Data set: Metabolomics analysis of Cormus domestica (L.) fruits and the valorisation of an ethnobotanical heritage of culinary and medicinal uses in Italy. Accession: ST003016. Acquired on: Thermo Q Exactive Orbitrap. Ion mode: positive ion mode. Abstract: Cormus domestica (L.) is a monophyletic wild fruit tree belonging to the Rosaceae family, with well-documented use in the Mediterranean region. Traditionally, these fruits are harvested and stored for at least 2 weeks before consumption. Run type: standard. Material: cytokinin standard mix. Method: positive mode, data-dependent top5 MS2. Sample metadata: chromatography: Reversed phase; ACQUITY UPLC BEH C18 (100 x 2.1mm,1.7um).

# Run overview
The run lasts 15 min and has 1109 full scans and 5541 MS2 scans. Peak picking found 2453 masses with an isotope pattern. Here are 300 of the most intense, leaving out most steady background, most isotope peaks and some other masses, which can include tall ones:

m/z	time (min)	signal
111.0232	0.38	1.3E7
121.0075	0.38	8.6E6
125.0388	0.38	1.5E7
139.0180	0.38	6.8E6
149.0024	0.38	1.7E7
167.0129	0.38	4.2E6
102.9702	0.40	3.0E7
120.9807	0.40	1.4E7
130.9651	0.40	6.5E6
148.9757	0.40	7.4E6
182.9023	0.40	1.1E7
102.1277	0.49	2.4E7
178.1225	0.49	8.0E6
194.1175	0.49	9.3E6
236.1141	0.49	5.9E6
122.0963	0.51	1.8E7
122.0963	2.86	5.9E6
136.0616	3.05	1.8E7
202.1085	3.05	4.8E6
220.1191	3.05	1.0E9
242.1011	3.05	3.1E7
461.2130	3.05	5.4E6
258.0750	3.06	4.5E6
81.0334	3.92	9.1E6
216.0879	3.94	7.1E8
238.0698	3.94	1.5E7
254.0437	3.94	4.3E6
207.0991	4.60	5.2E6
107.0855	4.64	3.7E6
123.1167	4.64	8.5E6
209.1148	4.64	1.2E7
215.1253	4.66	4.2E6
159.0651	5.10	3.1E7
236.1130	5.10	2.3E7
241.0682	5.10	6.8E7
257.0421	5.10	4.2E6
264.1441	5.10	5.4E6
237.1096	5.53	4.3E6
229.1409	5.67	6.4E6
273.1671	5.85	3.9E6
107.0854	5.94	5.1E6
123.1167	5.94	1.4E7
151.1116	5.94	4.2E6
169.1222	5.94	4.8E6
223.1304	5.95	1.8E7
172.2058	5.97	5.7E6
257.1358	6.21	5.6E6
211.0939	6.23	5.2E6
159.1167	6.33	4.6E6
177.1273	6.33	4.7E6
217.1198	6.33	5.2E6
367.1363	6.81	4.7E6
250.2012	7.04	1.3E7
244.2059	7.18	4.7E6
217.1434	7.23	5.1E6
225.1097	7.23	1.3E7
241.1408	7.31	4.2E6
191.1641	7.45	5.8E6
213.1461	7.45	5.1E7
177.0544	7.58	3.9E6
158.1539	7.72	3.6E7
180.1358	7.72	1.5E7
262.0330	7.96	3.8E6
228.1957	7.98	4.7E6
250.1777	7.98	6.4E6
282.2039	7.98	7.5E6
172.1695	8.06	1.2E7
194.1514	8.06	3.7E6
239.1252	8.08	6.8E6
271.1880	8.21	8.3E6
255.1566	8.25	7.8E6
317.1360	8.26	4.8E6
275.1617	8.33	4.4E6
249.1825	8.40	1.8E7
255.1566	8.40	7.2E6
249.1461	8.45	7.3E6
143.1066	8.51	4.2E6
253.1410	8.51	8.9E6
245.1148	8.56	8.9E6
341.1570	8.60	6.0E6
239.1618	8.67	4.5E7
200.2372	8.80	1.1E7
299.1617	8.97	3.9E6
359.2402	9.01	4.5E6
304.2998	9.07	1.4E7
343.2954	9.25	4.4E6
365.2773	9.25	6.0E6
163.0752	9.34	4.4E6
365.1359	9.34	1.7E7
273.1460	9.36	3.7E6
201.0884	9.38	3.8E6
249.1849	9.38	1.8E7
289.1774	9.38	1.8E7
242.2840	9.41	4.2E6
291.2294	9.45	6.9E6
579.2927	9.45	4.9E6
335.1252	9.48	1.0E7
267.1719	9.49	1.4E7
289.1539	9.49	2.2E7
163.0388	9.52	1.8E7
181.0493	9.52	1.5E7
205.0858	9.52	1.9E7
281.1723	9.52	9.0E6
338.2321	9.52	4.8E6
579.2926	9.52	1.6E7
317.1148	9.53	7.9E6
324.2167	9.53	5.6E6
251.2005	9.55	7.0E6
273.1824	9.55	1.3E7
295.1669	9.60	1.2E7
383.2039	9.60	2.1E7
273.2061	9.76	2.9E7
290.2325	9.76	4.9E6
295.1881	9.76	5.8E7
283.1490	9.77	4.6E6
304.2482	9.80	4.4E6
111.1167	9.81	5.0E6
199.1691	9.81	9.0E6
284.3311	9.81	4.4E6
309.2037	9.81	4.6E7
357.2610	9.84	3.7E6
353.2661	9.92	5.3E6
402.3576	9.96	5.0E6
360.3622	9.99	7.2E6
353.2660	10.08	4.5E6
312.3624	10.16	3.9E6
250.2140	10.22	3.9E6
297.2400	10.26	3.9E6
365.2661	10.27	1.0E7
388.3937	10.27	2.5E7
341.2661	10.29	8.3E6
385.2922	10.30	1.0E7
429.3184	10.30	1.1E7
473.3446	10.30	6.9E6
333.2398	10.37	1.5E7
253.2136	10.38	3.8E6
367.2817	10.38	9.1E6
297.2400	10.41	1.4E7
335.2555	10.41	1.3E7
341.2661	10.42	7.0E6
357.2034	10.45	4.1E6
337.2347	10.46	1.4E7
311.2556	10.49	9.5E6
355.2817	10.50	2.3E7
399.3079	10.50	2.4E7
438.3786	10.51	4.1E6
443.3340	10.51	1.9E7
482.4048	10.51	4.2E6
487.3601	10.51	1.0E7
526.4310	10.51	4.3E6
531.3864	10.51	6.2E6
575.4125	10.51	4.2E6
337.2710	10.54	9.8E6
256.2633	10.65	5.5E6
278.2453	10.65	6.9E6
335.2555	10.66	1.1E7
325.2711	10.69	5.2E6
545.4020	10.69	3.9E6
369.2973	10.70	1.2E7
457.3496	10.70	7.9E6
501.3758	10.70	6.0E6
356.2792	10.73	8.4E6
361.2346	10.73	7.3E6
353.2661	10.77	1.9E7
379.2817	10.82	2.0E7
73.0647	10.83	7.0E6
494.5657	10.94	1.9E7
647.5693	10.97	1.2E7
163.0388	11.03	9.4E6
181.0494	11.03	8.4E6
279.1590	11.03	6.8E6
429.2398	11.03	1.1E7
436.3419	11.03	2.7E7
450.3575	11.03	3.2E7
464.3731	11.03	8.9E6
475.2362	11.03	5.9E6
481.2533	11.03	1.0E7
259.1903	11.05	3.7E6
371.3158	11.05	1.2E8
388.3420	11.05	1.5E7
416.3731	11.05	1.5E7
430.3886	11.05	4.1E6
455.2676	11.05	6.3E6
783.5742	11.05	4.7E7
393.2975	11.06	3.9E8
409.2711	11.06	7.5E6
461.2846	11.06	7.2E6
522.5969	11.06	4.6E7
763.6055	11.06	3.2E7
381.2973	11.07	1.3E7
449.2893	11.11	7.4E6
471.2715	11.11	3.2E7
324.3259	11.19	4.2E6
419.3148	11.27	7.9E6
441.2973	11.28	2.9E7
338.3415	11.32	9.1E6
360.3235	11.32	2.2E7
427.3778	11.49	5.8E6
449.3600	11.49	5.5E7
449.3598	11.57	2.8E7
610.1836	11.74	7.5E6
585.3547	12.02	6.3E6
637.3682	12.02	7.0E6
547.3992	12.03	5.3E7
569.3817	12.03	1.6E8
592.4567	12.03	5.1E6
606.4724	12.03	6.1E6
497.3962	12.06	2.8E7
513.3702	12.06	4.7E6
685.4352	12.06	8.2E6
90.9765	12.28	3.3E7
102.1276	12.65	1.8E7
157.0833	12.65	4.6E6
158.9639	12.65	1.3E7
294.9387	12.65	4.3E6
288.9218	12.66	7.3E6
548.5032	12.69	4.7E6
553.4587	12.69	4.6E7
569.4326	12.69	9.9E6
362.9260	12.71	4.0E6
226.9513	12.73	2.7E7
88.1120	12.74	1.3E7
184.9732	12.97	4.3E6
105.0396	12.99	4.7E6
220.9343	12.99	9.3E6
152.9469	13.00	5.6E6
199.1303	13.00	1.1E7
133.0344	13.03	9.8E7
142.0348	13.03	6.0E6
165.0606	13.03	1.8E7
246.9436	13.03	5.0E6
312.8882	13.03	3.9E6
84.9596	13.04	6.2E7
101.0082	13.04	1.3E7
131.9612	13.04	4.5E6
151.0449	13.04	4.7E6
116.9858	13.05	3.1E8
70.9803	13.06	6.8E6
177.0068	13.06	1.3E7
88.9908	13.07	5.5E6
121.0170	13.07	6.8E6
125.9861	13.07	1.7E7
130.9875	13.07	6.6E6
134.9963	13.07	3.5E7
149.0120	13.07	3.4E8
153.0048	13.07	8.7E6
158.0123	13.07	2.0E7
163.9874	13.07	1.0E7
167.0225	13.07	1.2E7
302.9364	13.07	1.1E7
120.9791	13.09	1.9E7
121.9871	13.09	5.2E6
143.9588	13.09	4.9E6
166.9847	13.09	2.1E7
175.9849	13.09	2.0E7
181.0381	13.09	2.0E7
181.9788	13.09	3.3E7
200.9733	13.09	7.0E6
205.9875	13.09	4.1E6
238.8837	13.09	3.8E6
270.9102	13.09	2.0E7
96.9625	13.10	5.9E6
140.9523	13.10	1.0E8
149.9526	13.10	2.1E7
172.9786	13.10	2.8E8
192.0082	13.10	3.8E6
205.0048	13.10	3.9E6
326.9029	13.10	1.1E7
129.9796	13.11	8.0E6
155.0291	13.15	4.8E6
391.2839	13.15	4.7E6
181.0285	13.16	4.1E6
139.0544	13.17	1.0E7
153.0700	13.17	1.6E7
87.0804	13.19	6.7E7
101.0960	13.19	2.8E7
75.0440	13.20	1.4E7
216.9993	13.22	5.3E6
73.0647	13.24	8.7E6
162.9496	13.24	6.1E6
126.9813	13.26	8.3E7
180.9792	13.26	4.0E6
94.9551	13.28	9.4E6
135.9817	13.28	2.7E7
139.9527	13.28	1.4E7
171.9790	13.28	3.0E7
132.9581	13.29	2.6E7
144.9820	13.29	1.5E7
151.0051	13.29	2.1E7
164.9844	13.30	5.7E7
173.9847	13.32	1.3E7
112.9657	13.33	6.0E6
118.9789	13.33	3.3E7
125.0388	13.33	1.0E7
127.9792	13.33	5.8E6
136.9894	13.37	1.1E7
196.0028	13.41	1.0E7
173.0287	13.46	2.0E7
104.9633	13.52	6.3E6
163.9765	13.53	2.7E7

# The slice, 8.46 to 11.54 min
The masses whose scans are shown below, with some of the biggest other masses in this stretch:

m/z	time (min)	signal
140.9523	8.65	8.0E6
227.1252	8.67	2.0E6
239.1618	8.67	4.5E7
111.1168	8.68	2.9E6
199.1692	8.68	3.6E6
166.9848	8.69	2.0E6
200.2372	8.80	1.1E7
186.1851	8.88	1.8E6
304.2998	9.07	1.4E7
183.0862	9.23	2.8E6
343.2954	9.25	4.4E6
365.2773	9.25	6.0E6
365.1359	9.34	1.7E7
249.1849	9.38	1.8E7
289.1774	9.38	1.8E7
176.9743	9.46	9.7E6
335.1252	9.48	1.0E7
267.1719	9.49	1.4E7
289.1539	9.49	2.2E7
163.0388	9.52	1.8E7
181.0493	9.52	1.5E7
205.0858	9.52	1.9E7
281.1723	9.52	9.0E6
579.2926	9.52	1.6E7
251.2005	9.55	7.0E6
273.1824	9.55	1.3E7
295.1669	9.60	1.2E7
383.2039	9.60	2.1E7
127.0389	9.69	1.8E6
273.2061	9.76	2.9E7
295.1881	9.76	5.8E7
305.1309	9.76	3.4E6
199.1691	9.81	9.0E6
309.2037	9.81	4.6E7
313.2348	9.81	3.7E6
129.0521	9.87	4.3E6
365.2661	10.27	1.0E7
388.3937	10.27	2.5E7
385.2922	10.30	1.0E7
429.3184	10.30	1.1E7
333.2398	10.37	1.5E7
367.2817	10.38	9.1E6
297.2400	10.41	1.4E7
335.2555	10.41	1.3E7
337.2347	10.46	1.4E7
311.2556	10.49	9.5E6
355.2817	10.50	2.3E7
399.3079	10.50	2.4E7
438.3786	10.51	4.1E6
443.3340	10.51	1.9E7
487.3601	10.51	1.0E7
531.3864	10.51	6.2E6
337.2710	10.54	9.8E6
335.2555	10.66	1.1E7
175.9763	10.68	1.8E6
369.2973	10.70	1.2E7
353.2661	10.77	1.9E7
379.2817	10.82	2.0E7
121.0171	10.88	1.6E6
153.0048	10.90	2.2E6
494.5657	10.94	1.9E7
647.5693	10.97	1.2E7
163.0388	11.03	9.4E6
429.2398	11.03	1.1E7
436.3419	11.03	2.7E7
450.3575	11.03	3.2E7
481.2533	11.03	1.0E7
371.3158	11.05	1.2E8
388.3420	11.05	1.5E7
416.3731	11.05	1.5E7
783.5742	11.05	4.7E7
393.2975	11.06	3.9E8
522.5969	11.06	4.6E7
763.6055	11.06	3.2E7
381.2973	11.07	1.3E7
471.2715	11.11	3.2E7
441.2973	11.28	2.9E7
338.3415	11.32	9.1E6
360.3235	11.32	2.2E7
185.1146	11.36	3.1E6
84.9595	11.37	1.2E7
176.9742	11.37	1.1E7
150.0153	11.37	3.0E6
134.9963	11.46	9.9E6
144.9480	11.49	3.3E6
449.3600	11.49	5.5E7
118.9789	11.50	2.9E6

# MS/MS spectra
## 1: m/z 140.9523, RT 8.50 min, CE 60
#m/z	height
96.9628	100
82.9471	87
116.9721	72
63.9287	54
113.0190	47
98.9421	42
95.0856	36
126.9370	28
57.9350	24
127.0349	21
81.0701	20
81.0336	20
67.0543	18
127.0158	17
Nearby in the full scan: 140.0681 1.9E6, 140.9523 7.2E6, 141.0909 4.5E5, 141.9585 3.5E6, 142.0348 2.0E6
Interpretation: Losses from the precursor: C2H2O to 98.9421, CO2 to 96.9628.

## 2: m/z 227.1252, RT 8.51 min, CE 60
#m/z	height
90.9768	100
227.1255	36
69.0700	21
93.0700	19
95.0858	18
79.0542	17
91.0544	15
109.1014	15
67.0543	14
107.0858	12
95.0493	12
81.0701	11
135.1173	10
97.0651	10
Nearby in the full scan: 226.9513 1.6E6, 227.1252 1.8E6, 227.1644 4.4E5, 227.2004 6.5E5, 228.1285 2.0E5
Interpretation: Tentative composition C10H20NaO4+. This spectrum alone may not be enough to confirm it. (p = 0.77) The spectrum may be mixed.
Peaks:
227.1255 = precursor
135.1173 = C10H15+
109.1014 = C8H13+
107.0858 = C8H11+
97.0651 = C6H9O+
95.0858 = C7H11+
95.0493 = C6H7O+
93.0700 = C7H9+
91.0544 = C7H7+
81.0701 = C6H9+
79.0542 = C6H7+
69.0700 = C5H9+
67.0543 = C5H7+

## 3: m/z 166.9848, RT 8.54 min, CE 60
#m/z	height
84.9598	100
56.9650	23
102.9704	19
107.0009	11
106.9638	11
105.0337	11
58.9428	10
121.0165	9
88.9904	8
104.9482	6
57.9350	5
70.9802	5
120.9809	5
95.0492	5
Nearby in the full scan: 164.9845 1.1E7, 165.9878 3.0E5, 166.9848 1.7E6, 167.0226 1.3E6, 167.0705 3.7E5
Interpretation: Reads as inorganic or metal-containing ion. (p = 0.80) The spectrum may be mixed.

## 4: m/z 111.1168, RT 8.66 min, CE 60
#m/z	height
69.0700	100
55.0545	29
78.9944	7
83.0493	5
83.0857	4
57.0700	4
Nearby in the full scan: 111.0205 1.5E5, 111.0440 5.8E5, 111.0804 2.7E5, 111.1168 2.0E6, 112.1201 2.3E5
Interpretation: The ion is C8H15+. (p = 1.00).
Peaks:
83.0857 = C6H11+ (loss of C2H4)
69.0700 = C5H9+ (loss of C3H6)
55.0545 = C4H7+ (loss of C4H8)

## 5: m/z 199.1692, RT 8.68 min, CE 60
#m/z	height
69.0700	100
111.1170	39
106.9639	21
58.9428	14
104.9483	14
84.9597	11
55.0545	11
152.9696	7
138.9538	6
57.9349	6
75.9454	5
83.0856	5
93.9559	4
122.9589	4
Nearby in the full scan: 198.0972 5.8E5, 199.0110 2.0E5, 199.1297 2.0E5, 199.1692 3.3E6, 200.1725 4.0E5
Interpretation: The ion is C12H23O2+. (p = 1.00).
Peaks:
111.1170 = C8H15+ (loss of C4H8O2)
83.0856 = C6H11+
69.0700 = C5H9+
55.0545 = C4H7+

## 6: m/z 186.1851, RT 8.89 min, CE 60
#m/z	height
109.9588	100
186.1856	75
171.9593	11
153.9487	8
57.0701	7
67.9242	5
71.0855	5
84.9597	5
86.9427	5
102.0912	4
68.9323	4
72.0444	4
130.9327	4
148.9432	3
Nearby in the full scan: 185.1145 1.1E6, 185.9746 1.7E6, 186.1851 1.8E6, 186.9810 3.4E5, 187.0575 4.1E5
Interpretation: Tentative composition C11H24NO+. Some main peaks are unassigned, so the spectrum may be mixed. The spectrum may be mixed.

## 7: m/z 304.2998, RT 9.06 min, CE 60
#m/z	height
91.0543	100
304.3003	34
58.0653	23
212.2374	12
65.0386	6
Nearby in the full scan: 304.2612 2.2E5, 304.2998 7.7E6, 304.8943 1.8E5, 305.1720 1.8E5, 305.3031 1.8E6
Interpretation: Benzododecinium, CCCCCCCCCCCC[N+](C)(C)Cc1ccccc1 or a close isomer (C21H38N, [M]+). (p = 0.97). Class: Benzene and substituted derivatives.
Peaks:
304.3003 = precursor
212.2374 = C14H30N+ (loss of C7H8)
91.0543 = C7H7+
65.0386 = C5H5+
58.0653 = C3H8N+

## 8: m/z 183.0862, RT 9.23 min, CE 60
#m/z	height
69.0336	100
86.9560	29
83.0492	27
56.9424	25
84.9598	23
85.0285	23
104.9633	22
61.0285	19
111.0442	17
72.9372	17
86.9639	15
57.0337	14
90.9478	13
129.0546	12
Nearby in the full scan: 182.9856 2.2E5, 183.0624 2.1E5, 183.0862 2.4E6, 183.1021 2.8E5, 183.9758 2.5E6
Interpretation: Level 3: C6H14O6 | [M+H]+ | Mannitol or isomer | OCC(O)C(O)C(O)C(O)CO. Compound class: Organic oxygen compounds > Organooxygen compounds.
Peaks:
129.0546 = C6H9O3+ (loss of 3 H2O)
111.0442 = C6H7O2+
85.0285 = C4H5O2+
83.0492 = C5H7O+
69.0336 = C4H5O+
61.0285 = C2H5O2+
57.0337 = C3H5O+

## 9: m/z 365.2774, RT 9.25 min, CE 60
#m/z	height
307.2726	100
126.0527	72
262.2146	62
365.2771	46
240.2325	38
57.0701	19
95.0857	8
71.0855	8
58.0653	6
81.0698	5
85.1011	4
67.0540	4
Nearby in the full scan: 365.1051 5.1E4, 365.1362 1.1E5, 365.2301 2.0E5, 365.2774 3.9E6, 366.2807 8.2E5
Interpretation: Lauramidopropyl betaine, CCCCCCCCCCCC(=O)NCCC[N+](C)(C)CC(=O)[O-] or a close isomer (C19H38N2O3, [M+Na]+). (p = 0.92). Class: Carboxylic acids and derivatives.
Peaks:
365.2771 = precursor
307.2726 = C17H36N2NaO+ (loss of C2H2O2)
262.2146 = C15H29NNaO+
240.2325 = C15H30NO+
126.0527 = C4H9NNaO2+
95.0857 = C7H11+
85.1011 = C6H13+
81.0698 = C6H9+
71.0855 = C5H11+
58.0653 = C3H8N+
57.0701 = C4H9+

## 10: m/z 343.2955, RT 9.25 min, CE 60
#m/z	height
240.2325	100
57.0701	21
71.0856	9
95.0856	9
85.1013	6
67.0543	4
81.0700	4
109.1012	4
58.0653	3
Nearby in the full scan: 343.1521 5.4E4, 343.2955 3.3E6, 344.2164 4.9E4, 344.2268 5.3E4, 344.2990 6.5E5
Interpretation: Elutes with scan 9, and together they fit one molecule, C19H38N2O3, as [M+Na]+ there and [M+H]+ here. C19H38N2O3, seen as [M+H]+. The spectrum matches Lauramidopropyl betaine, CCCCCCCCCCCC(=O)NCCC[N+](C)(C)CC(=O)[O-] (MSI level 2). Chain isomers are possible. (Organic acids and derivatives > Carboxylic acids and derivatives).
Peaks:
240.2325 = C15H30NO+
109.1012 = C8H13+
95.0856 = C7H11+
85.1013 = C6H13+
81.0700 = C6H9+
71.0856 = C5H11+
67.0543 = C5H7+
58.0653 = C3H8N+
57.0701 = C4H9+

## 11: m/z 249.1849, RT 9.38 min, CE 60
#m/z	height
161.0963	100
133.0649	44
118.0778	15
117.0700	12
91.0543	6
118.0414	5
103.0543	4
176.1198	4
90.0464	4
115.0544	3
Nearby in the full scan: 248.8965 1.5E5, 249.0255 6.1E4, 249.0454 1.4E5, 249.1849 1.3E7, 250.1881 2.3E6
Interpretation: The ion is C16H25O2+. (p = 0.98).
Peaks:
161.0963 = C11H13O+ (loss of C5H12O)
133.0649 = C9H9O+
118.0778 = C9H10+•
117.0700 = C9H9+
103.0543 = C8H7+
91.0543 = C7H7+

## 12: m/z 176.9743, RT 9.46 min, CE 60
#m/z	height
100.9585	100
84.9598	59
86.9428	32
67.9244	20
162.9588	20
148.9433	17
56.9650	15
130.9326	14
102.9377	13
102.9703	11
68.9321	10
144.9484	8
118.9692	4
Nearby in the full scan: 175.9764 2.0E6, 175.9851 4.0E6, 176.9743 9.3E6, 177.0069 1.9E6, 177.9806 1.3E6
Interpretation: Reads as inorganic or metal-containing ion. (p = 0.80)

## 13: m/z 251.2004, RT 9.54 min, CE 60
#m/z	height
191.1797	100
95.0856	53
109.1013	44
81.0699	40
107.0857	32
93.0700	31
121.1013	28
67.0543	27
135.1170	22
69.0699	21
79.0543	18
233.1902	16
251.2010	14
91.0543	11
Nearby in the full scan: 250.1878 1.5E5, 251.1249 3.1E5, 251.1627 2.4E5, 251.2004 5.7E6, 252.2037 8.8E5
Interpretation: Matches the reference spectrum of Sclareolide. Formula C16H26O2, ion [M+H]+, structure CC1(C)CCCC2(C)C1CCC1(C)OC(=O)CC12. (Organoheterocyclic compounds > Naphthofurans).
Peaks:
251.2010 = precursor
233.1902 = C16H25O+ (loss of H2O)
191.1797 = C14H23+ (loss of C2H4O2)
135.1170 = C10H15+
121.1013 = C9H13+
109.1013 = C8H13+
107.0857 = C8H11+
95.0856 = C7H11+
93.0700 = C7H9+
91.0543 = C7H7+
81.0699 = C6H9+
79.0543 = C6H7+
69.0699 = C5H9+
67.0543 = C5H7+

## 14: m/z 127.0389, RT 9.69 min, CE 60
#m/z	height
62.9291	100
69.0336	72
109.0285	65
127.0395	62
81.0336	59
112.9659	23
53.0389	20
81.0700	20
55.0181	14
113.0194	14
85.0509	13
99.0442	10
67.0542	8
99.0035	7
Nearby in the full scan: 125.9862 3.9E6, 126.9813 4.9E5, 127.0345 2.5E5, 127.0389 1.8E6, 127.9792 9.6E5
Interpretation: The ion is C6H7O3+. (p = 1.00).
Peaks:
127.0395 = precursor
109.0285 = C6H5O2+ (loss of H2O)
99.0442 = C5H7O2+ (loss of CO)
81.0336 = C5H5O+ (loss of CH2O2)
69.0336 = C4H5O+ (loss of C2H2O2)
55.0181 = C3H3O+ (loss of C3H4O2)
53.0389 = C4H5+ (loss of C2H2O3)

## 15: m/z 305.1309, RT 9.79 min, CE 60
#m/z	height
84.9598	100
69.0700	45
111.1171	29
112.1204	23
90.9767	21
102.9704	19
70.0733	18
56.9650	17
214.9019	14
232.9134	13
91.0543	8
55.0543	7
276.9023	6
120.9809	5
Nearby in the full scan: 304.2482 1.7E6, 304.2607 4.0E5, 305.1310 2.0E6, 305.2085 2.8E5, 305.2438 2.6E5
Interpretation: Tentative composition C12H27NaO3PS+. Another ion of the same compound would help confirm this. Some main peaks are unassigned, so the spectrum may be mixed.

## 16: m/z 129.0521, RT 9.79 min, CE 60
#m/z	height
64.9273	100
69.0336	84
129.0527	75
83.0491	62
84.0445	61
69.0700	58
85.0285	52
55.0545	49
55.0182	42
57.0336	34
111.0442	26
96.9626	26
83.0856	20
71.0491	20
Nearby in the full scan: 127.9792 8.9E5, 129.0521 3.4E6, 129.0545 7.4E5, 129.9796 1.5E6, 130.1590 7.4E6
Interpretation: The ion is C4H10NaO3+. This scan alone may not settle the call.

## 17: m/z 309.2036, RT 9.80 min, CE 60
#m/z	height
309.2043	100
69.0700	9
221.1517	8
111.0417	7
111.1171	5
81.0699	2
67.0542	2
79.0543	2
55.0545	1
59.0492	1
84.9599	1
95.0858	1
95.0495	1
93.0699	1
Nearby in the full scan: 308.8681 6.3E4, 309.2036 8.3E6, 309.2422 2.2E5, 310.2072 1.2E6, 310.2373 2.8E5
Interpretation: [M+Na]+ of C16H30O4, probably 2,2,4-Trimethyl-1,3-pentadienol diisobutyrate, CC(C)C(=O)OCC(C)(C)C(OC(=O)C(C)C)C(C)C. (p = 0.72). Class: Carboxylic acids and derivatives.
Candidates for C16H30O4 [M+Na]+, with the chance of each:
0.72 2,2,4-Trimethyl-1,3-pentadienol diisobutyrate, CC(C)C(=O)OCC(C)(C)C(OC(=O)C(C)C)C(C)C
0.04 (3-butanoyloxy-2,2,4-trimethylpentyl) butanoate, CCCC(=O)OCC(C)(C)C(OC(=O)CCC)C(C)C
0.24 other
Peaks:
309.2043 = precursor
221.1517 = C12H22NaO2+ (loss of C4H8O2)
111.1171 = C8H15+
111.0417 = C4H8NaO2+
95.0858 = C7H11+
95.0495 = C6H7O+
93.0699 = C7H9+
81.0699 = C6H9+
79.0543 = C6H7+
69.0700 = C5H9+
67.0542 = C5H7+
59.0492 = C3H7O+
55.0545 = C4H7+

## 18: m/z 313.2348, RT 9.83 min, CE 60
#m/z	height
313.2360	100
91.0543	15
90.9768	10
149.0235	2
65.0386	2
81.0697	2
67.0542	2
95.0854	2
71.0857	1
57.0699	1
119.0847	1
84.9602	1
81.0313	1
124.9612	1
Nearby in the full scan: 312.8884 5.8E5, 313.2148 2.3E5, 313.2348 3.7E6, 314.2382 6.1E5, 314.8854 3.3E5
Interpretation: No confident match or formula.

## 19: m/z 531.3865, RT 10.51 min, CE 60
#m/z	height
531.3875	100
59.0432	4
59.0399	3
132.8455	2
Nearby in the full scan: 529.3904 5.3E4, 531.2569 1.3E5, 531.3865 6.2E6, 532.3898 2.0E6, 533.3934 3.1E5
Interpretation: The ion is C27H56NaO8+. Another ion of the same compound would help confirm this.

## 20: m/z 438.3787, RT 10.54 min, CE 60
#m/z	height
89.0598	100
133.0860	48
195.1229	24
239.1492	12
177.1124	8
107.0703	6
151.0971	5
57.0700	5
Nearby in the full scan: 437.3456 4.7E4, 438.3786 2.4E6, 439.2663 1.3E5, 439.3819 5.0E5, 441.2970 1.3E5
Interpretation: C23H52NO6+; most likely C23H48O6 as [M+NH4]+. No structure assigned. (p = 0.89).
Candidates for C23H48O6 [M+NH4]+, with the chance of each:
0.13 2-[2-[2-[2-(2-tridecoxyethoxy)ethoxy]ethoxy]ethoxy]ethanol, CCCCCCCCCCCCCOCCOCCOCCOCCOCCO
0.08 CCCCCCCCCCCC(C)OCCOCCOCCOCCOCCO (in silico)
0.03 CCCCCCCC(CCCCC)OCCOCCOCCOCCOCCO
0.76 other
Peaks:
239.1492 = C10H23O6+
195.1229 = C8H19O5+
151.0971 = C6H15O4+
107.0703 = C4H11O3+
57.0700 = C4H9+

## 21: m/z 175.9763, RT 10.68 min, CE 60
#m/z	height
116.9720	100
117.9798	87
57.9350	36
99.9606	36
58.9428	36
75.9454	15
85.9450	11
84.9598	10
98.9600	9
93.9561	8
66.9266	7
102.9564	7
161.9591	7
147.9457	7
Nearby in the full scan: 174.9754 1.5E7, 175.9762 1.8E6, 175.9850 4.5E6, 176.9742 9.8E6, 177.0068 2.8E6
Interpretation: Reads as inorganic or metal-containing ion. (p = 0.80) The spectrum may be mixed.

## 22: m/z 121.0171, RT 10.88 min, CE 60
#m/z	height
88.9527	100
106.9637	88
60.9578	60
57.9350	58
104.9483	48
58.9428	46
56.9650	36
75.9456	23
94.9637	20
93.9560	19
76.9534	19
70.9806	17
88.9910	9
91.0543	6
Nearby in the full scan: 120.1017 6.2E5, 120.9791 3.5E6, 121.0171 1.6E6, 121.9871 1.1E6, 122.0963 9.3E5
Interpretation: Reads as inorganic or metal-containing ion. (p = 0.80) The spectrum may be mixed.

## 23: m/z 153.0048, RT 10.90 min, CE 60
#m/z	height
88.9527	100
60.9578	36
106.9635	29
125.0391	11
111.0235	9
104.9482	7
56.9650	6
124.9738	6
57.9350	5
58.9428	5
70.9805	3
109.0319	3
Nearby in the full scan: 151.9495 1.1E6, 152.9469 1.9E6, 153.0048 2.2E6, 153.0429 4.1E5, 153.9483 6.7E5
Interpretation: Reads as inorganic or metal-containing ion. (p = 0.80) The spectrum may be mixed.

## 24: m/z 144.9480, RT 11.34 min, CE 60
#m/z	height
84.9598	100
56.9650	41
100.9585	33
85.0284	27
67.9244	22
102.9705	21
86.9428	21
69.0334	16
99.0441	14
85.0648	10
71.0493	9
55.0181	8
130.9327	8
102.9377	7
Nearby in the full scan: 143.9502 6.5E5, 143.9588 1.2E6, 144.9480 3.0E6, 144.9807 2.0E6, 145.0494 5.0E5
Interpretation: Reads as inorganic or metal-containing ion. (p = 0.80)

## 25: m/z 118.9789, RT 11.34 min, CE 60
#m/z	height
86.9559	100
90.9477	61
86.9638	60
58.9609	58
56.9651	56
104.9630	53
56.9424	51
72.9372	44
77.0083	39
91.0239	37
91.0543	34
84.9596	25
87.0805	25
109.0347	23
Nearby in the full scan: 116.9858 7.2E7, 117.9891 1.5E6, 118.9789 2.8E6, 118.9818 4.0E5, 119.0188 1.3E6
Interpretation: Reads as inorganic or metal-containing ion. (p = 0.80) The spectrum may be mixed.

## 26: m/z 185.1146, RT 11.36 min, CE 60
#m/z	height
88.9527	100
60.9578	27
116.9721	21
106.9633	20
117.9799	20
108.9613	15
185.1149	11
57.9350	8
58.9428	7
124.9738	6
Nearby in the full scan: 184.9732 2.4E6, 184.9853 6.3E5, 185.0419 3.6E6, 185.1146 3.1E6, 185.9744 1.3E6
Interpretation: Reads as inorganic or metal-containing ion. (p = 0.80) The spectrum may be mixed.

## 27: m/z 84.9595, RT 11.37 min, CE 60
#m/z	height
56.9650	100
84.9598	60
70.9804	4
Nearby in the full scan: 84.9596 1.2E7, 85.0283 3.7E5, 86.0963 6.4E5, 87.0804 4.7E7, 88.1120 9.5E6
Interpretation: Reads as inorganic or metal-containing ion. (p = 0.80)

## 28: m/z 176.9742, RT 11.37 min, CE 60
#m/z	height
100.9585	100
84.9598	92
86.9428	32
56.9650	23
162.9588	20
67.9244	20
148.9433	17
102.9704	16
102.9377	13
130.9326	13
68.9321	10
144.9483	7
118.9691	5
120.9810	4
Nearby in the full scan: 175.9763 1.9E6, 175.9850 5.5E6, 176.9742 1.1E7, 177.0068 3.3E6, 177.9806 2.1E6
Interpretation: Reads as inorganic or metal-containing ion. (p = 0.80)

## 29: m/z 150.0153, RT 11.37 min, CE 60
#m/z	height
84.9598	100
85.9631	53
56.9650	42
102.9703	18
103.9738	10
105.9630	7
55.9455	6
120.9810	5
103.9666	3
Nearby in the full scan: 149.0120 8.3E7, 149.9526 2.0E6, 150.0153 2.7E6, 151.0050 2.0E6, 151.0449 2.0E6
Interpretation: Reads as inorganic or metal-containing ion. (p = 0.80) The spectrum may be mixed.

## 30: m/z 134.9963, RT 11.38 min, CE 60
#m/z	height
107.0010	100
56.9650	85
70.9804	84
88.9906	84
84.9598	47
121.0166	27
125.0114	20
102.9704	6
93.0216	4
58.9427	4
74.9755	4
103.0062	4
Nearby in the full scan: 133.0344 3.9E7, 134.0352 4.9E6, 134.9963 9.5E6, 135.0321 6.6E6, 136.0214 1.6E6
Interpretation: Likely calcium adduct ion: CaC2H7O4+. (p = 0.93)

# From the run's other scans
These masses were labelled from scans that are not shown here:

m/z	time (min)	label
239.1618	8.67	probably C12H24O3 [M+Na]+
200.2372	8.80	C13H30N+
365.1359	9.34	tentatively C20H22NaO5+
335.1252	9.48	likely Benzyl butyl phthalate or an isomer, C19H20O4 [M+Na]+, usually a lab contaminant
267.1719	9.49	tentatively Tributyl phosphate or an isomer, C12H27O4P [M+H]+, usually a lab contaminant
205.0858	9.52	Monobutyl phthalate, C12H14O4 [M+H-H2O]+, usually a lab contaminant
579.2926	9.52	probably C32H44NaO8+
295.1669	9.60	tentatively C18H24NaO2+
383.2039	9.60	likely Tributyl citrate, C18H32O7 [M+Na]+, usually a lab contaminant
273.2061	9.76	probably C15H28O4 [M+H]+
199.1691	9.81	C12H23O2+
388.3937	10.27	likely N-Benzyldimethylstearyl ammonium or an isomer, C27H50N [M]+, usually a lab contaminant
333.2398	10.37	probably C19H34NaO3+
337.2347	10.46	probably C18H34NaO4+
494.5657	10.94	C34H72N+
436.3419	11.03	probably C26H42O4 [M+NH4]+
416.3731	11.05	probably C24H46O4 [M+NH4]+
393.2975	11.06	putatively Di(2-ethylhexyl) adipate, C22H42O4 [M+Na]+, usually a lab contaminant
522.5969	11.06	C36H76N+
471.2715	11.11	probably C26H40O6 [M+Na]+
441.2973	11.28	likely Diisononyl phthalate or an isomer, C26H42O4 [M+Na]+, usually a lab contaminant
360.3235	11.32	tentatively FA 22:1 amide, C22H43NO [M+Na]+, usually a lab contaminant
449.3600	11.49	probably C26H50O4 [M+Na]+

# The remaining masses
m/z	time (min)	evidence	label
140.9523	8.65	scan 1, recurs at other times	unassigned (perhaps background, or a peak's tail)
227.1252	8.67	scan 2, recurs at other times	tentatively C10H20NaO4+ (the spectrum may be mixed) (perhaps background, or a peak's tail)
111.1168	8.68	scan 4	C8H15+
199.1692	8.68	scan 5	C12H23O2+
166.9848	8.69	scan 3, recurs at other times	probably an inorganic or metal-containing ion (perhaps background, or a peak's tail)
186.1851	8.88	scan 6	tentatively C11H24NO+ (the spectrum may be mixed)
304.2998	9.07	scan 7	Benzododecinium or an isomer, C21H38N [M]+, usually a lab contaminant
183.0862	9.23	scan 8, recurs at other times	tentatively Mannitol or an isomer, C6H14O6 [M+H]+ (perhaps background, or a peak's tail)
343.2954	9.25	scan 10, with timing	probably [M+H]+ of the molecule that gives 365.2773 (Lauramidopropyl betaine or an isomer), usually a lab contaminant
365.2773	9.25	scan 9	Lauramidopropyl betaine or an isomer, C19H38N2O3 [M+Na]+, usually a lab contaminant
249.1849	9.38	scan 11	C16H25O2+
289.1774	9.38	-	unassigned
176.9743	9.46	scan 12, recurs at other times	probably an inorganic or metal-containing ion (perhaps background, or a peak's tail)
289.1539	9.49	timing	probably [M+Na]+ of the molecule that gives 267.1719 (tentatively Tributyl phosphate or an isomer), usually a lab contaminant
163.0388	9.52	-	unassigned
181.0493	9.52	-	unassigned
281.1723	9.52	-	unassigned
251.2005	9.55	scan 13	putatively Sclareolide, C16H26O2 [M+H]+
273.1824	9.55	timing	probably [M+Na]+ of the molecule that gives 251.2005 (putatively Sclareolide)
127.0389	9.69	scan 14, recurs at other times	C6H7O3+ (perhaps background, or a peak's tail)
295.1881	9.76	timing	probably [M+Na]+ of the molecule that gives 273.2061 (C15H28O4)
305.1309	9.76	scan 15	tentatively C12H27NaO3PS+ (the spectrum may be mixed)
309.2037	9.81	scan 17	likely 2,2,4-Trimethyl-1,3-pentadienol diisobutyrate, C16H30O4 [M+Na]+, usually a lab contaminant
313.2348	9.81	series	probably a PEG-type polymer or detergent, one of a series 44.026 Da apart in neutral mass
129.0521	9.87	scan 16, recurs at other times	probably C4H10NaO3+ (perhaps background, or a peak's tail)
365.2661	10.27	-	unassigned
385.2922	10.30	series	probably a PEG-type polymer or detergent, one of a series 44.026 Da apart in neutral mass
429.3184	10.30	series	probably a PEG-type polymer or detergent, one of a series 44.026 Da apart in neutral mass
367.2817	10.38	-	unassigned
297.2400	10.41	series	probably a PEG-type polymer or detergent, one of a series 44.026 Da apart in neutral mass
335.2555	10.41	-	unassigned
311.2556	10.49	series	probably a PEG-type polymer or detergent, one of a series 44.026 Da apart in neutral mass
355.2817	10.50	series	probably a PEG-type polymer or detergent, one of a series 44.026 Da apart in neutral mass
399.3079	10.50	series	probably a PEG-type polymer or detergent, one of a series 44.026 Da apart in neutral mass
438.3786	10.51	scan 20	probably C23H48O6 [M+NH4]+, in a PEG-type series, so probably a contaminant
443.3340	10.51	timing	probably [M+Na]+ of the molecule that gives 438.3786 (C23H48O6), in a PEG-type series, so probably a contaminant
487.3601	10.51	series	probably a PEG-type polymer or detergent, one of a series 44.026 Da apart in neutral mass
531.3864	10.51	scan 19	probably C27H56NaO8+, in a PEG-type series, so probably a contaminant
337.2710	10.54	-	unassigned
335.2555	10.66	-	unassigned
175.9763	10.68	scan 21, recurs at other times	probably an inorganic or metal-containing ion (perhaps background, or a peak's tail)
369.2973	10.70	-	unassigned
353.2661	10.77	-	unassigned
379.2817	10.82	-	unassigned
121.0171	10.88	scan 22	probably an inorganic or metal-containing ion
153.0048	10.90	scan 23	probably an inorganic or metal-containing ion
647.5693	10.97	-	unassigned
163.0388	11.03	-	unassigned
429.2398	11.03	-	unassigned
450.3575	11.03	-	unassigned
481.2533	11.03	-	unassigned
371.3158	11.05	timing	probably [M+H]+ of the molecule that gives 393.2975 (putatively Di(2-ethylhexyl) adipate), usually a lab contaminant
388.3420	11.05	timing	probably [M+NH4]+ of the molecule that gives 393.2975 (putatively Di(2-ethylhexyl) adipate), usually a lab contaminant
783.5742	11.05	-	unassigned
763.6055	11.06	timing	probably [2M+Na]+ of the molecule that gives 393.2975 (putatively Di(2-ethylhexyl) adipate), usually a lab contaminant
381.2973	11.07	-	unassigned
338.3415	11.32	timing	probably [M+H]+ of the molecule that gives 360.3235 (tentatively FA 22:1 amide), usually a lab contaminant
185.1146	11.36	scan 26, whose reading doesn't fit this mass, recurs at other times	unassigned (perhaps background, or a peak's tail)
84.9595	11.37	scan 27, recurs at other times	probably an inorganic or metal-containing ion (perhaps background, or a peak's tail)
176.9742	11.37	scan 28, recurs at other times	probably an inorganic or metal-containing ion (perhaps background, or a peak's tail)
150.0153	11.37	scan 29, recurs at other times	probably an inorganic or metal-containing ion (perhaps background, or a peak's tail)
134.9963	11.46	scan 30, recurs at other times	probably a calcium adduct ion (perhaps background, or a peak's tail)
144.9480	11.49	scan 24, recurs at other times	probably an inorganic or metal-containing ion (perhaps background, or a peak's tail)
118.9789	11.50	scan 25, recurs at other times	probably an inorganic or metal-containing ion (perhaps background, or a peak's tail)

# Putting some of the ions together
- At 9.25 min, 2 masses probably come from one molecule, Lauramidopropyl betaine or an isomer (C19H38N2O3), usually a lab contaminant: 365.2773 [M+Na]+ and 343.2954 [M+H]+.
- At 9.49 min, 2 masses probably come from one molecule, tentatively Tributyl phosphate or an isomer (C12H27O4P), usually a lab contaminant: 267.1719 [M+H]+ and 289.1539 [M+Na]+.
- At 9.55 min, 2 masses probably come from one molecule, putatively Sclareolide (C16H26O2): 251.2005 [M+H]+ and 273.1824 [M+Na]+.
- At 9.76 min, 2 masses probably come from one molecule, C15H28O4: 273.2061 [M+H]+ and 295.1881 [M+Na]+.
- At 10.51 min, 2 masses probably come from one molecule, C23H48O6, in a PEG-type series, so probably a contaminant: 438.3786 [M+NH4]+ and 443.3340 [M+Na]+.
- At 11.06 min, 4 masses probably come from one molecule, putatively Di(2-ethylhexyl) adipate (C22H42O4), usually a lab contaminant: 393.2975 [M+Na]+, 371.3158 [M+H]+, 388.3420 [M+NH4]+ and 763.6055 [2M+Na]+.
- At 11.32 min, 2 masses probably come from one molecule, tentatively FA 22:1 amide (C22H43NO), usually a lab contaminant: 360.3235 [M+Na]+ and 338.3415 [M+H]+.